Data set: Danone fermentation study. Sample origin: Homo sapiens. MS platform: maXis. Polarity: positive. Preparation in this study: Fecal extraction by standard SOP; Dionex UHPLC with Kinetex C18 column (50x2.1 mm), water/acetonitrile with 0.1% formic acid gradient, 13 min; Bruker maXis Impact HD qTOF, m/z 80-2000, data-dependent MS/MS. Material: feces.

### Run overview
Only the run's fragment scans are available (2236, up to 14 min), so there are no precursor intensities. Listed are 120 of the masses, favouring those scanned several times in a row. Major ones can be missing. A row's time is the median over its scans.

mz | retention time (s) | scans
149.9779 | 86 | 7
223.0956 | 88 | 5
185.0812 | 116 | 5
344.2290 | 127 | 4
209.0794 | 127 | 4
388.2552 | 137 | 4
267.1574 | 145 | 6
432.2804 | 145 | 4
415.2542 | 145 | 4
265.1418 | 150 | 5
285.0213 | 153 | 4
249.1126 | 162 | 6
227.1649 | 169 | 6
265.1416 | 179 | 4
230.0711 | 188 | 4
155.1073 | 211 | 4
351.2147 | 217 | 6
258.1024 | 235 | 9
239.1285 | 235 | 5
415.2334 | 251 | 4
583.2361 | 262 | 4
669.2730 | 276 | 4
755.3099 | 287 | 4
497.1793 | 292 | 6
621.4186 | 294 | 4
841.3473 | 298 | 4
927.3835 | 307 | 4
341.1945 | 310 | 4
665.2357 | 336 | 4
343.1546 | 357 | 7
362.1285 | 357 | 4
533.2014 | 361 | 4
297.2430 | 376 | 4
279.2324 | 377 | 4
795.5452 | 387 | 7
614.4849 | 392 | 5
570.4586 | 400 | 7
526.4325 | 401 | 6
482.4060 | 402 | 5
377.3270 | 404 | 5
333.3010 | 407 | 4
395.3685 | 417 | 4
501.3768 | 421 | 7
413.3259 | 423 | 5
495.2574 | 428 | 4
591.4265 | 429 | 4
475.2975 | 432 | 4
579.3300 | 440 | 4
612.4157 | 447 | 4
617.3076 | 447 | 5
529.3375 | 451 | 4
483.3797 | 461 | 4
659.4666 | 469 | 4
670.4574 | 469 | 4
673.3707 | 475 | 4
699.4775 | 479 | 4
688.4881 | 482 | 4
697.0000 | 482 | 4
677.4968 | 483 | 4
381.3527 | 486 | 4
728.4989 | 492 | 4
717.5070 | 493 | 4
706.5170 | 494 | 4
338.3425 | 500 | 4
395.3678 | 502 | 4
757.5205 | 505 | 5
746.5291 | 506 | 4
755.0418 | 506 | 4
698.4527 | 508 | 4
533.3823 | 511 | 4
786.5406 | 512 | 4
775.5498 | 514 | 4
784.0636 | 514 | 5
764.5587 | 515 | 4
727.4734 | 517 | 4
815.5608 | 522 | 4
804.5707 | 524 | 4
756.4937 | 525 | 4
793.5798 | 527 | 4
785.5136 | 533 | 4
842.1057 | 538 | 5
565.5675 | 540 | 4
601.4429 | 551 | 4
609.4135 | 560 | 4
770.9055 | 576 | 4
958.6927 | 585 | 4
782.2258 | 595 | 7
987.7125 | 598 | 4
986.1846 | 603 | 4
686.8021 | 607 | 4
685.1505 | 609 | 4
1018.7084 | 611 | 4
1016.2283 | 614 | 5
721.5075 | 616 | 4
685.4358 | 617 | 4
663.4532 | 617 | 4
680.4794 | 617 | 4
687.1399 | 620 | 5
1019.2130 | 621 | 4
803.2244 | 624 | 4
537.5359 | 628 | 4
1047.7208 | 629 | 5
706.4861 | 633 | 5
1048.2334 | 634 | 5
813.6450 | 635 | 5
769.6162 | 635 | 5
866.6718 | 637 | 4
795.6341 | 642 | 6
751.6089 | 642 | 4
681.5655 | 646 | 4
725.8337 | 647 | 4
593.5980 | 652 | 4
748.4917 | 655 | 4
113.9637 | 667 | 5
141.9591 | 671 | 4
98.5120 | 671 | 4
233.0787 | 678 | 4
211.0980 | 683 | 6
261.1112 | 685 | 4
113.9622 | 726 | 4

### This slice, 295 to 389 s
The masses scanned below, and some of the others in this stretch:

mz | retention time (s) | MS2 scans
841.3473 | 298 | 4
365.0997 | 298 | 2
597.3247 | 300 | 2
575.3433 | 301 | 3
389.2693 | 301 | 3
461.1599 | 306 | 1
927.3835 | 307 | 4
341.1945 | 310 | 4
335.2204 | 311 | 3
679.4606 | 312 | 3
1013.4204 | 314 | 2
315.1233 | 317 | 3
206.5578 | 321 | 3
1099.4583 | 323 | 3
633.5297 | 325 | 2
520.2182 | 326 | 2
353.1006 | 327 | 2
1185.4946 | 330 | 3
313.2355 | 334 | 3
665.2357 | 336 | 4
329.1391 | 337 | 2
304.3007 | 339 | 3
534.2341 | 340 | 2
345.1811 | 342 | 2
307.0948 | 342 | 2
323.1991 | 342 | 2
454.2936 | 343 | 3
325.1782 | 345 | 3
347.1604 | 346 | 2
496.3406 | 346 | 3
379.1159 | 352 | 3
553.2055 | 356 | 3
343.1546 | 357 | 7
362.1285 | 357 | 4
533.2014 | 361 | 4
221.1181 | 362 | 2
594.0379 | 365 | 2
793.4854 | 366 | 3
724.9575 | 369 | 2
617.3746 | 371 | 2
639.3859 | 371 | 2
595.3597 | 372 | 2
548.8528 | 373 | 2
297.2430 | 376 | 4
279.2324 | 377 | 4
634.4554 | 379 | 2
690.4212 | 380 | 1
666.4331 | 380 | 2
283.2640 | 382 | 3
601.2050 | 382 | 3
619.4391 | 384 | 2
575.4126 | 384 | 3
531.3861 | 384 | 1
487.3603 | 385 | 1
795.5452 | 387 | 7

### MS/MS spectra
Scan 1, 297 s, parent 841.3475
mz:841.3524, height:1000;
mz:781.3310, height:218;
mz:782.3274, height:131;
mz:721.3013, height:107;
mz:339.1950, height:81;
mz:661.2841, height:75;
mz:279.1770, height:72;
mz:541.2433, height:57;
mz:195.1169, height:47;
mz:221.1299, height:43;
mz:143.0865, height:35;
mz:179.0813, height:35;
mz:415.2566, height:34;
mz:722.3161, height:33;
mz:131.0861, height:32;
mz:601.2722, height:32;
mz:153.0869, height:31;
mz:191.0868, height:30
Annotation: Losses from the precursor: C6H12O6 to 661.2841. Small ions: 131.0861 C10H11+. Formula: undetermined. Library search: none.

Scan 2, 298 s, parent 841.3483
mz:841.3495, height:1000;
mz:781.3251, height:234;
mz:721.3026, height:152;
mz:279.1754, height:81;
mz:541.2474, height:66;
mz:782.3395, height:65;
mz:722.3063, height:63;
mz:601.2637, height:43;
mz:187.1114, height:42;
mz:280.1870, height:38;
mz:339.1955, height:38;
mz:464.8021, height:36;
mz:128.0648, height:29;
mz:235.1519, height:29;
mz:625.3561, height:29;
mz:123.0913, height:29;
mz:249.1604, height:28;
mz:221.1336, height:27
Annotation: Best ion formula, uncertain: C38H58NaO19+. A better scan would help confirm this. Estimated probability 0.81.
Assigned peaks:
- m/z 187.1114 C13H15O+
- m/z 279.1754 C20H23O+
- m/z 339.1955 C22H27O3+
- m/z 781.3251 C36H54NaO17+ (C2H4O2 lost)
- m/z 841.3495 C38H58NaO19+ precursor

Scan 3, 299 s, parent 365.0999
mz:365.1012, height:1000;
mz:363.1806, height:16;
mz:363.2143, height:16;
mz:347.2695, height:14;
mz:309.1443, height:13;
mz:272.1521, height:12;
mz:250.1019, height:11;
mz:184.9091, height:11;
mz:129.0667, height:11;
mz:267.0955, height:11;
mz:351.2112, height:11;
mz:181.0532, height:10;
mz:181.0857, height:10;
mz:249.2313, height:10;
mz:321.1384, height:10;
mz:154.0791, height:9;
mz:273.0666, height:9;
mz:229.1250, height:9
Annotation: Best ion formula, uncertain: C19H18NaO6+. A better scan would help confirm this.

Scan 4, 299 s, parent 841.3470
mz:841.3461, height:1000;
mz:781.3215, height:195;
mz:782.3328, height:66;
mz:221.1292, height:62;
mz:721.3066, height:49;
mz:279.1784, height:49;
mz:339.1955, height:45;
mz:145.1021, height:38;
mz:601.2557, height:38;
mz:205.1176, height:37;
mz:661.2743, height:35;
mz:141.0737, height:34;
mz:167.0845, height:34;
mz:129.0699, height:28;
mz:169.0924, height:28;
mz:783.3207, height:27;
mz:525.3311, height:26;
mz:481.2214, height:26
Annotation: Best ion formula, uncertain: C38H58NaO19+. A better scan would help confirm this. Estimated probability 0.81.
Assigned peaks:
- m/z 129.0699 C10H9+
- m/z 167.0845 C13H11+
- m/z 279.1784 C13H27O6+
- m/z 339.1955 C22H27O3+
- m/z 481.2214 C26H34NaO7+
- m/z 601.2557 C21H45O19+
- m/z 781.3215 C36H54NaO17+ (C2H4O2 lost)
- m/z 841.3461 C38H58NaO19+ precursor

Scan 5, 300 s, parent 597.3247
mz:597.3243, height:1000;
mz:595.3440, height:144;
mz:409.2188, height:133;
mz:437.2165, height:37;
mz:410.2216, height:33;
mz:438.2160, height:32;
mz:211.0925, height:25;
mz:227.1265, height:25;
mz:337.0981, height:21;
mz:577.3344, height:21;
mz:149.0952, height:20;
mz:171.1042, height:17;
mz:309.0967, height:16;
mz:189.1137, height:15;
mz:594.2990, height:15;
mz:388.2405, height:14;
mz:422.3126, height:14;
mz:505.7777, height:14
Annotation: The ion is C29H50NaO11+. A better scan would help confirm this.

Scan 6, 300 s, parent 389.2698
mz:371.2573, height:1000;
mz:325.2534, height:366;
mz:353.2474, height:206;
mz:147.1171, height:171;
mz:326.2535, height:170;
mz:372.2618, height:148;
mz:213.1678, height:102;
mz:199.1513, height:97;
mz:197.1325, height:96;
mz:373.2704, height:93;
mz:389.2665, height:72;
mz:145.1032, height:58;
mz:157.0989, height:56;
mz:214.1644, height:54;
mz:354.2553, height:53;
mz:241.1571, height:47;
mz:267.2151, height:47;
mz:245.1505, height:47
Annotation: The ion is C24H37O4+. A better scan would help confirm this. Estimated probability 0.96.
Candidates for C24H36O4 [M+H]+, with the chance of each:
- 28% 3,12-Diketocholanic acid, CC(CCC(=O)O)C1CCC2C3CCC4CC(=O)CCC4(C)C3CC(=O)C12C
- 72% other
Assigned peaks:
- m/z 147.1171 C11H15+
- m/z 197.1325 C15H17+
- m/z 241.1571 C17H21O+
- m/z 325.2534 C23H33O+ (CH2O2 + H2O lost)
- m/z 353.2474 C24H33O2+ (2 H2O lost)
- m/z 371.2573 C24H35O3+ (H2O lost)
- m/z 389.2665 C24H37O4+ precursor

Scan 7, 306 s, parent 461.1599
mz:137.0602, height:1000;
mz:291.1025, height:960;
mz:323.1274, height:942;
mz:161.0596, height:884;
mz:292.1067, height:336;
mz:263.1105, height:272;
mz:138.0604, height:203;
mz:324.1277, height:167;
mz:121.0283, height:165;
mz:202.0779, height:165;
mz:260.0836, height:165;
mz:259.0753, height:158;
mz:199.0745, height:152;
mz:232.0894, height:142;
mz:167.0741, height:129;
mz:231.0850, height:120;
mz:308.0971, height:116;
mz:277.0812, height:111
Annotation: C27H25O7+; most likely C27H24O7 as [M+H]+. No structure assigned. Estimated probability 0.83. Class: 2-arylbenzofuran flavonoids.
Assigned peaks:
- m/z 121.0283 C7H5O2+
- m/z 137.0602 C8H9O2+
- m/z 161.0596 C10H9O2+
- m/z 199.0745 C13H11O2+
- m/z 202.0779 C16H10+•
- m/z 231.0850 C10H15O6+
- m/z 259.0753 C18H11O2+
- m/z 260.0836 C18H12O2+•
- m/z 291.1025 C19H15O3+
- m/z 323.1274 C20H19O4+

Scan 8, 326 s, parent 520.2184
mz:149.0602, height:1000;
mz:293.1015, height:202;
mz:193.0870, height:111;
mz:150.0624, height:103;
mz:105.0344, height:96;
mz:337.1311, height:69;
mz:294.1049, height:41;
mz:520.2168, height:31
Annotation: C26H34NO10+; most likely C26H30O10 as [M+NH4]+. No structure assigned. Estimated probability 0.95. Class: Benzene and substituted derivatives.
Candidates for C26H30O10 [M+NH4]+, with the chance of each:
- 23% O=C(CCC(=O)OCCOCCOC(=O)c1ccccc1)OCCOCCOC(=O)c1ccccc1 (in silico)
- 77% other
Assigned peaks:
- m/z 149.0602 C9H9O2+
- m/z 293.1015 C15H17O6+
- m/z 520.2168 C26H34NO10+ precursor

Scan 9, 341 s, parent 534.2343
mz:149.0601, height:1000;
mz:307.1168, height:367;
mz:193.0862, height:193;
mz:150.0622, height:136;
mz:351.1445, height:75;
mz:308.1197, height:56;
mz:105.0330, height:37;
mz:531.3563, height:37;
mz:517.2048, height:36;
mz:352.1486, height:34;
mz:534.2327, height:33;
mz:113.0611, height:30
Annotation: C27H36NO10+; most likely C27H32O10 as [M+NH4]+. No structure assigned. Estimated probability 0.97. Class: Benzene and substituted derivatives.
Candidates for C27H32O10 [M+NH4]+, with the chance of each:
- 20% O=C(CCCC(=O)OCCOCCOC(=O)c1ccccc1)OCCOCCOC(=O)c1ccccc1 (in silico)
- 80% other
Assigned peaks:
- m/z 149.0601 C9H9O2+
- m/z 193.0862 C11H13O3+
- m/z 307.1168 C16H19O6+
- m/z 351.1445 C18H23O7+
- m/z 534.2327 C27H36NO10+ precursor

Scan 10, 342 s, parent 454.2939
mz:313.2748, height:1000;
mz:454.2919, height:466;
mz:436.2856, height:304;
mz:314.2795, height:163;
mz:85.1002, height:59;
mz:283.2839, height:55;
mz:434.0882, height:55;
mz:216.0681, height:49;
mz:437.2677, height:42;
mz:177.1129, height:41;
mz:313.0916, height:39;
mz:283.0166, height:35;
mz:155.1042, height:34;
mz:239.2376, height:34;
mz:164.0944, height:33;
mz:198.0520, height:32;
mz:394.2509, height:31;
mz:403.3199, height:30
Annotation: Lipid: LPE 16:0 (C21H44NO7P, [M+H]+).
Assigned peaks:
- m/z 85.1002 C6H13+
- m/z 313.2748 C19H37O3+
- m/z 437.2677 C21H42O7P+ (NH3 lost)
- m/z 454.2919 C21H45NO7P+ precursor

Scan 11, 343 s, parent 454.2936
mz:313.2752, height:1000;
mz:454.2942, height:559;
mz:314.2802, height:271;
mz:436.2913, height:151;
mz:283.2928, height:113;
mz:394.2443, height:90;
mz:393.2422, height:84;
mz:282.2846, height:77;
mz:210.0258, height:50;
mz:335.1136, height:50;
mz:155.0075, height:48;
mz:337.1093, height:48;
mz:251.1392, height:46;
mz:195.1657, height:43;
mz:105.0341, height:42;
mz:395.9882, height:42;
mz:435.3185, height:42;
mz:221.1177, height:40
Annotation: lysophosphatidylethanolamine; LPE 16:0; C21H44NO7P; [M+H]+. The spectrum gives chain length, not branching or attachment site.
Assigned peaks:
- m/z 105.0341 C7H5O+
- m/z 221.1177 C13H17O3+
- m/z 251.1392 C11H24O4P+
- m/z 454.2942 C21H45NO7P+ precursor

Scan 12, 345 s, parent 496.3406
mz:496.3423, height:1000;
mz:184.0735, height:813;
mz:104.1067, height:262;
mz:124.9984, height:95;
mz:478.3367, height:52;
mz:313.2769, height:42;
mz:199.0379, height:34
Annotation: Level 3: LPC 16:0 | C24H50NO7P | [M+H]+.
Assigned peaks:
- m/z 104.1067 C5H14NO+
- m/z 184.0735 C5H15NO4P+
- m/z 496.3423 C24H51NO7P+ precursor

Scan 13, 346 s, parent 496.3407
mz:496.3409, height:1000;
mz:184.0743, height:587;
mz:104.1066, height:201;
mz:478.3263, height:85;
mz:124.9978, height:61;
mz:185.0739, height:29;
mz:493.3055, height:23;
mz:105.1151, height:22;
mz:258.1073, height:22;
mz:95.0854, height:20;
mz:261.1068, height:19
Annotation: LPC 16:0, C24H50NO7P, [M+H]+; lysophosphatidylcholine by its class-specific fragments.
Assigned peaks:
- m/z 104.1066 C5H14NO+
- m/z 478.3263 C24H49NO6P+ (H2O lost)
- m/z 496.3409 C24H51NO7P+ precursor

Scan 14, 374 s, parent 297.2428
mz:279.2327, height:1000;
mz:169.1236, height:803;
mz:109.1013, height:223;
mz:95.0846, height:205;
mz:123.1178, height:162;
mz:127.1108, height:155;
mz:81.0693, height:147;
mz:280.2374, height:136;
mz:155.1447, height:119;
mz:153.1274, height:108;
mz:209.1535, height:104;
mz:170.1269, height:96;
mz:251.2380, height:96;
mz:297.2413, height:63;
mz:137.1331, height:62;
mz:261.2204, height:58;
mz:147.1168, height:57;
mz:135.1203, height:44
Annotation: The ion is C18H33O3+. Estimated probability 1.00.
Assigned peaks:
- m/z 81.0693 C6H9+
- m/z 95.0846 C7H11+
- m/z 109.1013 C8H13+
- m/z 127.1108 C8H15O+
- m/z 137.1331 C10H17+
- m/z 147.1168 C11H15+
- m/z 153.1274 C10H17O+
- m/z 209.1535 C13H21O2+ (C5H12O lost)
- m/z 251.2380 C17H31O+ (CH2O2 lost)
- m/z 261.2204 C18H29O+ (2 H2O lost)
- m/z 279.2327 C18H31O2+ (H2O lost)
- m/z 297.2413 C18H33O3+ precursor

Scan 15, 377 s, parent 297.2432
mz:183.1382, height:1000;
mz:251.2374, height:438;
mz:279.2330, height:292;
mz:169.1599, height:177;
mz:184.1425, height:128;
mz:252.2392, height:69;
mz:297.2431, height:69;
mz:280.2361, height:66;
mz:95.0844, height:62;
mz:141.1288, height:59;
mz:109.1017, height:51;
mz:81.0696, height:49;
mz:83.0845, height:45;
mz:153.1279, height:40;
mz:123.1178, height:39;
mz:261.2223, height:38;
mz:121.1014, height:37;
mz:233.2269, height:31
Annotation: The ion is C18H33O3+. Estimated probability 0.99.
Assigned peaks:
- m/z 81.0696 C6H9+
- m/z 83.0845 C6H11+
- m/z 109.1017 C8H13+
- m/z 153.1279 C10H17O+
- m/z 183.1382 C11H19O2+
- m/z 251.2374 C17H31O+ (CH2O2 lost)
- m/z 279.2330 C18H31O2+ (H2O lost)
- m/z 297.2431 C18H33O3+ precursor

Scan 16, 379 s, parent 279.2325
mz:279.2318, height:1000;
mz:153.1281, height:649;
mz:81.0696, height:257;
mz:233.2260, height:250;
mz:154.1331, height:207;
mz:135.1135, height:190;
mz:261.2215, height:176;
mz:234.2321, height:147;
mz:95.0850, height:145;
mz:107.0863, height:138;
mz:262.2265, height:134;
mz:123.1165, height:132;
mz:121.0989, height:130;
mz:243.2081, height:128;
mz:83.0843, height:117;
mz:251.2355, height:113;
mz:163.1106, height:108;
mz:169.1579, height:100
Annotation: The ion is C18H31O2+. Estimated probability 1.00.
Assigned peaks:
- m/z 81.0696 C6H9+
- m/z 95.0850 C7H11+
- m/z 107.0863 C8H11+
- m/z 123.1165 C9H15+
- m/z 153.1281 C10H17O+
- m/z 163.1106 C11H15O+
- m/z 169.1579 C11H21O+
- m/z 233.2260 C17H29+ (CH2O2 lost)
- m/z 251.2355 C17H31O+ (CO lost)
- m/z 261.2215 C18H29O+ (H2O lost)
- m/z 279.2318 C18H31O2+ precursor

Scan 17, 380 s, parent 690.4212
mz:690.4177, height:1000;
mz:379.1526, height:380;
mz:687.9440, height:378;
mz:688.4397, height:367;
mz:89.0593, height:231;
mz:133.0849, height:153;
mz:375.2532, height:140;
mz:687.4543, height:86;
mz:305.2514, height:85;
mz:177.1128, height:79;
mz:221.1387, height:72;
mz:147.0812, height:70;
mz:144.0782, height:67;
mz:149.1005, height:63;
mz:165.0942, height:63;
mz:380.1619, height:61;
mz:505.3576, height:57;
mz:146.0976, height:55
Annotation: Best ion formula, uncertain: C38H60NO10+.

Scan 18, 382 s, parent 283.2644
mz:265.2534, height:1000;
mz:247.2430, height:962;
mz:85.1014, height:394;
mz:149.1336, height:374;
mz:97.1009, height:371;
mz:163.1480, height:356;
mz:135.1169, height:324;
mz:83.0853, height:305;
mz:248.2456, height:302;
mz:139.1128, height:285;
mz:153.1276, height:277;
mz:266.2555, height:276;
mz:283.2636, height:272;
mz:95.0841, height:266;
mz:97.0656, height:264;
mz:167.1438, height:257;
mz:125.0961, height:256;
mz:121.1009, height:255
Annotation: The ion is C18H35O2+. Estimated probability 1.00.
Assigned peaks:
- m/z 83.0853 C6H11+
- m/z 85.1014 C6H13+
- m/z 97.0656 C6H9O+
- m/z 97.1009 C7H13+
- m/z 121.1009 C9H13+
- m/z 125.0961 C8H13O+
- m/z 135.1169 C10H15+
- m/z 153.1276 C10H17O+
- m/z 167.1438 C11H19O+
- m/z 247.2430 C18H31+ (2 H2O lost)
- m/z 265.2534 C18H33O+ (H2O lost)
- m/z 283.2636 C18H35O2+ precursor

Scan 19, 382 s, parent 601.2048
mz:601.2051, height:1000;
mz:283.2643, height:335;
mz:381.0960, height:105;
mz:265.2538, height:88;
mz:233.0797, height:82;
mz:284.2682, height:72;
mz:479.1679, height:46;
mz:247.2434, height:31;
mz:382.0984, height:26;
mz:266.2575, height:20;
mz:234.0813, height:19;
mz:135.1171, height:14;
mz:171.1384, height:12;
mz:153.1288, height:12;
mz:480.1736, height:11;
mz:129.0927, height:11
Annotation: Best ion formula, uncertain: C32H34NaO10+. A better scan would help confirm this.

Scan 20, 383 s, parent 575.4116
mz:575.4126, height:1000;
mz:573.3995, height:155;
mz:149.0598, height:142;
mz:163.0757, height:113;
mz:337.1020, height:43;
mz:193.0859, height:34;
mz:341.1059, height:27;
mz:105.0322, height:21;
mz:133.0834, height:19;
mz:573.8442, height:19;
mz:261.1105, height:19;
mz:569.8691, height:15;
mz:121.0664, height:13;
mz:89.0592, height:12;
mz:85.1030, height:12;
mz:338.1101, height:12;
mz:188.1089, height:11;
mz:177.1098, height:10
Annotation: C29H60NaO9+; most likely C29H60O9 as [M+Na]+. No structure assigned. Estimated probability 0.83. Class: Organooxygen compounds. This ion alone may not settle the call.
Assigned peaks:
- m/z 89.0592 C4H9O2+
- m/z 149.0598 C9H9O2+
- m/z 163.0757 C10H11O2+
- m/z 193.0859 C11H13O3+
- m/z 575.4126 C29H60NaO9+ precursor

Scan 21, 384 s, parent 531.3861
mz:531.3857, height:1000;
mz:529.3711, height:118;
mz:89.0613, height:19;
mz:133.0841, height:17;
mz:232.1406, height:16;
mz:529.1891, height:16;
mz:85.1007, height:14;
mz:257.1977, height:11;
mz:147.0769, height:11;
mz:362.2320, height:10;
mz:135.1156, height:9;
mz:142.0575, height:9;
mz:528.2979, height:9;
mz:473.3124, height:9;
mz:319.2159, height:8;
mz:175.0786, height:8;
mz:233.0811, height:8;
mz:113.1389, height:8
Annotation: Best ion formula, uncertain: C27H56NaO8+. This ion alone may not settle the call.

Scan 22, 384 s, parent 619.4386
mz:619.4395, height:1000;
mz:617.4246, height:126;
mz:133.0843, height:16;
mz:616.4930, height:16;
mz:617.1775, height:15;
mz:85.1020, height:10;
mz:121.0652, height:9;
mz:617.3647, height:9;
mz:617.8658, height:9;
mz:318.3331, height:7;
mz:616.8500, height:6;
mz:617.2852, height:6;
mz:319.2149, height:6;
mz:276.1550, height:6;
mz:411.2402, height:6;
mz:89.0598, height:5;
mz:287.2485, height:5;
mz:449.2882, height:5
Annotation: Best ion formula, uncertain: C31H64NaO10+. This ion alone may not settle the call.

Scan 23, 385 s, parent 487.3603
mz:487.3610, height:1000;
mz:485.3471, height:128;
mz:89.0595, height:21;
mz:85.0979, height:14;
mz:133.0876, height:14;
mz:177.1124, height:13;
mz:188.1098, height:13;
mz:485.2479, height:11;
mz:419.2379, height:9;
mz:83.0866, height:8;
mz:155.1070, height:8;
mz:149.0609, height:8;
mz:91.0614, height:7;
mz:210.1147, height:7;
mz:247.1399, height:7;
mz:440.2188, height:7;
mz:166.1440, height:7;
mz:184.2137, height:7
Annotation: Best ion formula, uncertain: C25H52NaO7+. This ion alone may not settle the call.

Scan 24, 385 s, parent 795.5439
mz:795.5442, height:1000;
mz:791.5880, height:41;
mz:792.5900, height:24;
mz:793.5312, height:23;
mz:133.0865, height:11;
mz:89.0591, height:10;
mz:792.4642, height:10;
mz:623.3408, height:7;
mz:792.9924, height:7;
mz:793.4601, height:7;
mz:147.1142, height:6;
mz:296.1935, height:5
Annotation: Best ion formula, uncertain: C39H80NaO14+. This ion alone may not settle the call.

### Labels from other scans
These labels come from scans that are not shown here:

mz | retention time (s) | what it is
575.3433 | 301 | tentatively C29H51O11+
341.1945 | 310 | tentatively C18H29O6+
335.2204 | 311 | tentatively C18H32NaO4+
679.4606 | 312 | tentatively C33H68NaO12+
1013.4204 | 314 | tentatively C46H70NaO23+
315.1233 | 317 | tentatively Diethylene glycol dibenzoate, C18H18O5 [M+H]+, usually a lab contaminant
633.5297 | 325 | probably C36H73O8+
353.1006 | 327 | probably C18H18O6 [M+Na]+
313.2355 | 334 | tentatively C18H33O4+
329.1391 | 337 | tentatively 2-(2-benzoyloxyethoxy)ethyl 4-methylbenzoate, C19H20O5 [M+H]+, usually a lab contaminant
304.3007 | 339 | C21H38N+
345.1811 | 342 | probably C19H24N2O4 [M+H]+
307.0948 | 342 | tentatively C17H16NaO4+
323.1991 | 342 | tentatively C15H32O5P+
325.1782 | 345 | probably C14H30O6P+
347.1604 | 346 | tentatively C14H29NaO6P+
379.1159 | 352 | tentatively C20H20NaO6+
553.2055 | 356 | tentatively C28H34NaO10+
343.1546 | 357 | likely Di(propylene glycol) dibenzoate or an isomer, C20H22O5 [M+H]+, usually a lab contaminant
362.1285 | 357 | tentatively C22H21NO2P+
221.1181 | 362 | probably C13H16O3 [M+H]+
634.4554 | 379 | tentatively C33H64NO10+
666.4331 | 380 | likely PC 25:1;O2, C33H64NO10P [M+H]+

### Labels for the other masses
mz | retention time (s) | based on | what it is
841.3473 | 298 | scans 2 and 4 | tentatively C38H58NaO19+
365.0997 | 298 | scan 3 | tentatively C19H18NaO6+
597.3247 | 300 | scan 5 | probably C29H50NaO11+
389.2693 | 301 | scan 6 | probably C24H37O4+
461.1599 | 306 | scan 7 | probably C27H24O7 [M+H]+
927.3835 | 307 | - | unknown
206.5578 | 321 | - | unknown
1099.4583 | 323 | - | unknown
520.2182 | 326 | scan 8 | probably C26H30O10 [M+NH4]+
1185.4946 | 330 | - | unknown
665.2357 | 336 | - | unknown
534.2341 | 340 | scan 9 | probably C27H32O10 [M+NH4]+
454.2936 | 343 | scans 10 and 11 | LPE 16:0, C21H44NO7P [M+H]+
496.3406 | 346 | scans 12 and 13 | LPC 16:0, C24H50NO7P [M+H]+
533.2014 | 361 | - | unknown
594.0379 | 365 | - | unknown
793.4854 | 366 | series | likely a PEG-type polymer or detergent, one of a series 44.026 Da apart in neutral mass
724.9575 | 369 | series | likely a PEG-type polymer or detergent, one of a series 44.026 Da apart in neutral mass
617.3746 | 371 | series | likely a PEG-type polymer or detergent, one of a series 44.026 Da apart in neutral mass
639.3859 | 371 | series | likely a PEG-type polymer or detergent, one of a series 44.026 Da apart in neutral mass
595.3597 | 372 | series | likely a PEG-type polymer or detergent, one of a series 44.026 Da apart in neutral mass
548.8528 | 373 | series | likely a PEG-type polymer or detergent, one of a series 44.026 Da apart in neutral mass
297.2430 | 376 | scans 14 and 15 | C18H33O3+
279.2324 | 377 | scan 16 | C18H31O2+
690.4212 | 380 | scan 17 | tentatively C38H60NO10+
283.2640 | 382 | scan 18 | C18H35O2+
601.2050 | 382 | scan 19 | tentatively C32H34NaO10+
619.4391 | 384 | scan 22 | tentatively C31H64NaO10+, in a PEG-type series, so probably a contaminant
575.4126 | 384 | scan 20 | probably C29H60O9 [M+Na]+, in a PEG-type series, so probably a contaminant
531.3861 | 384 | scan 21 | tentatively C27H56NaO8+, in a PEG-type series, so probably a contaminant
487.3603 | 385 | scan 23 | tentatively C25H52NaO7+, in a PEG-type series, so probably a contaminant
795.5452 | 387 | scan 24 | tentatively C39H80NaO14+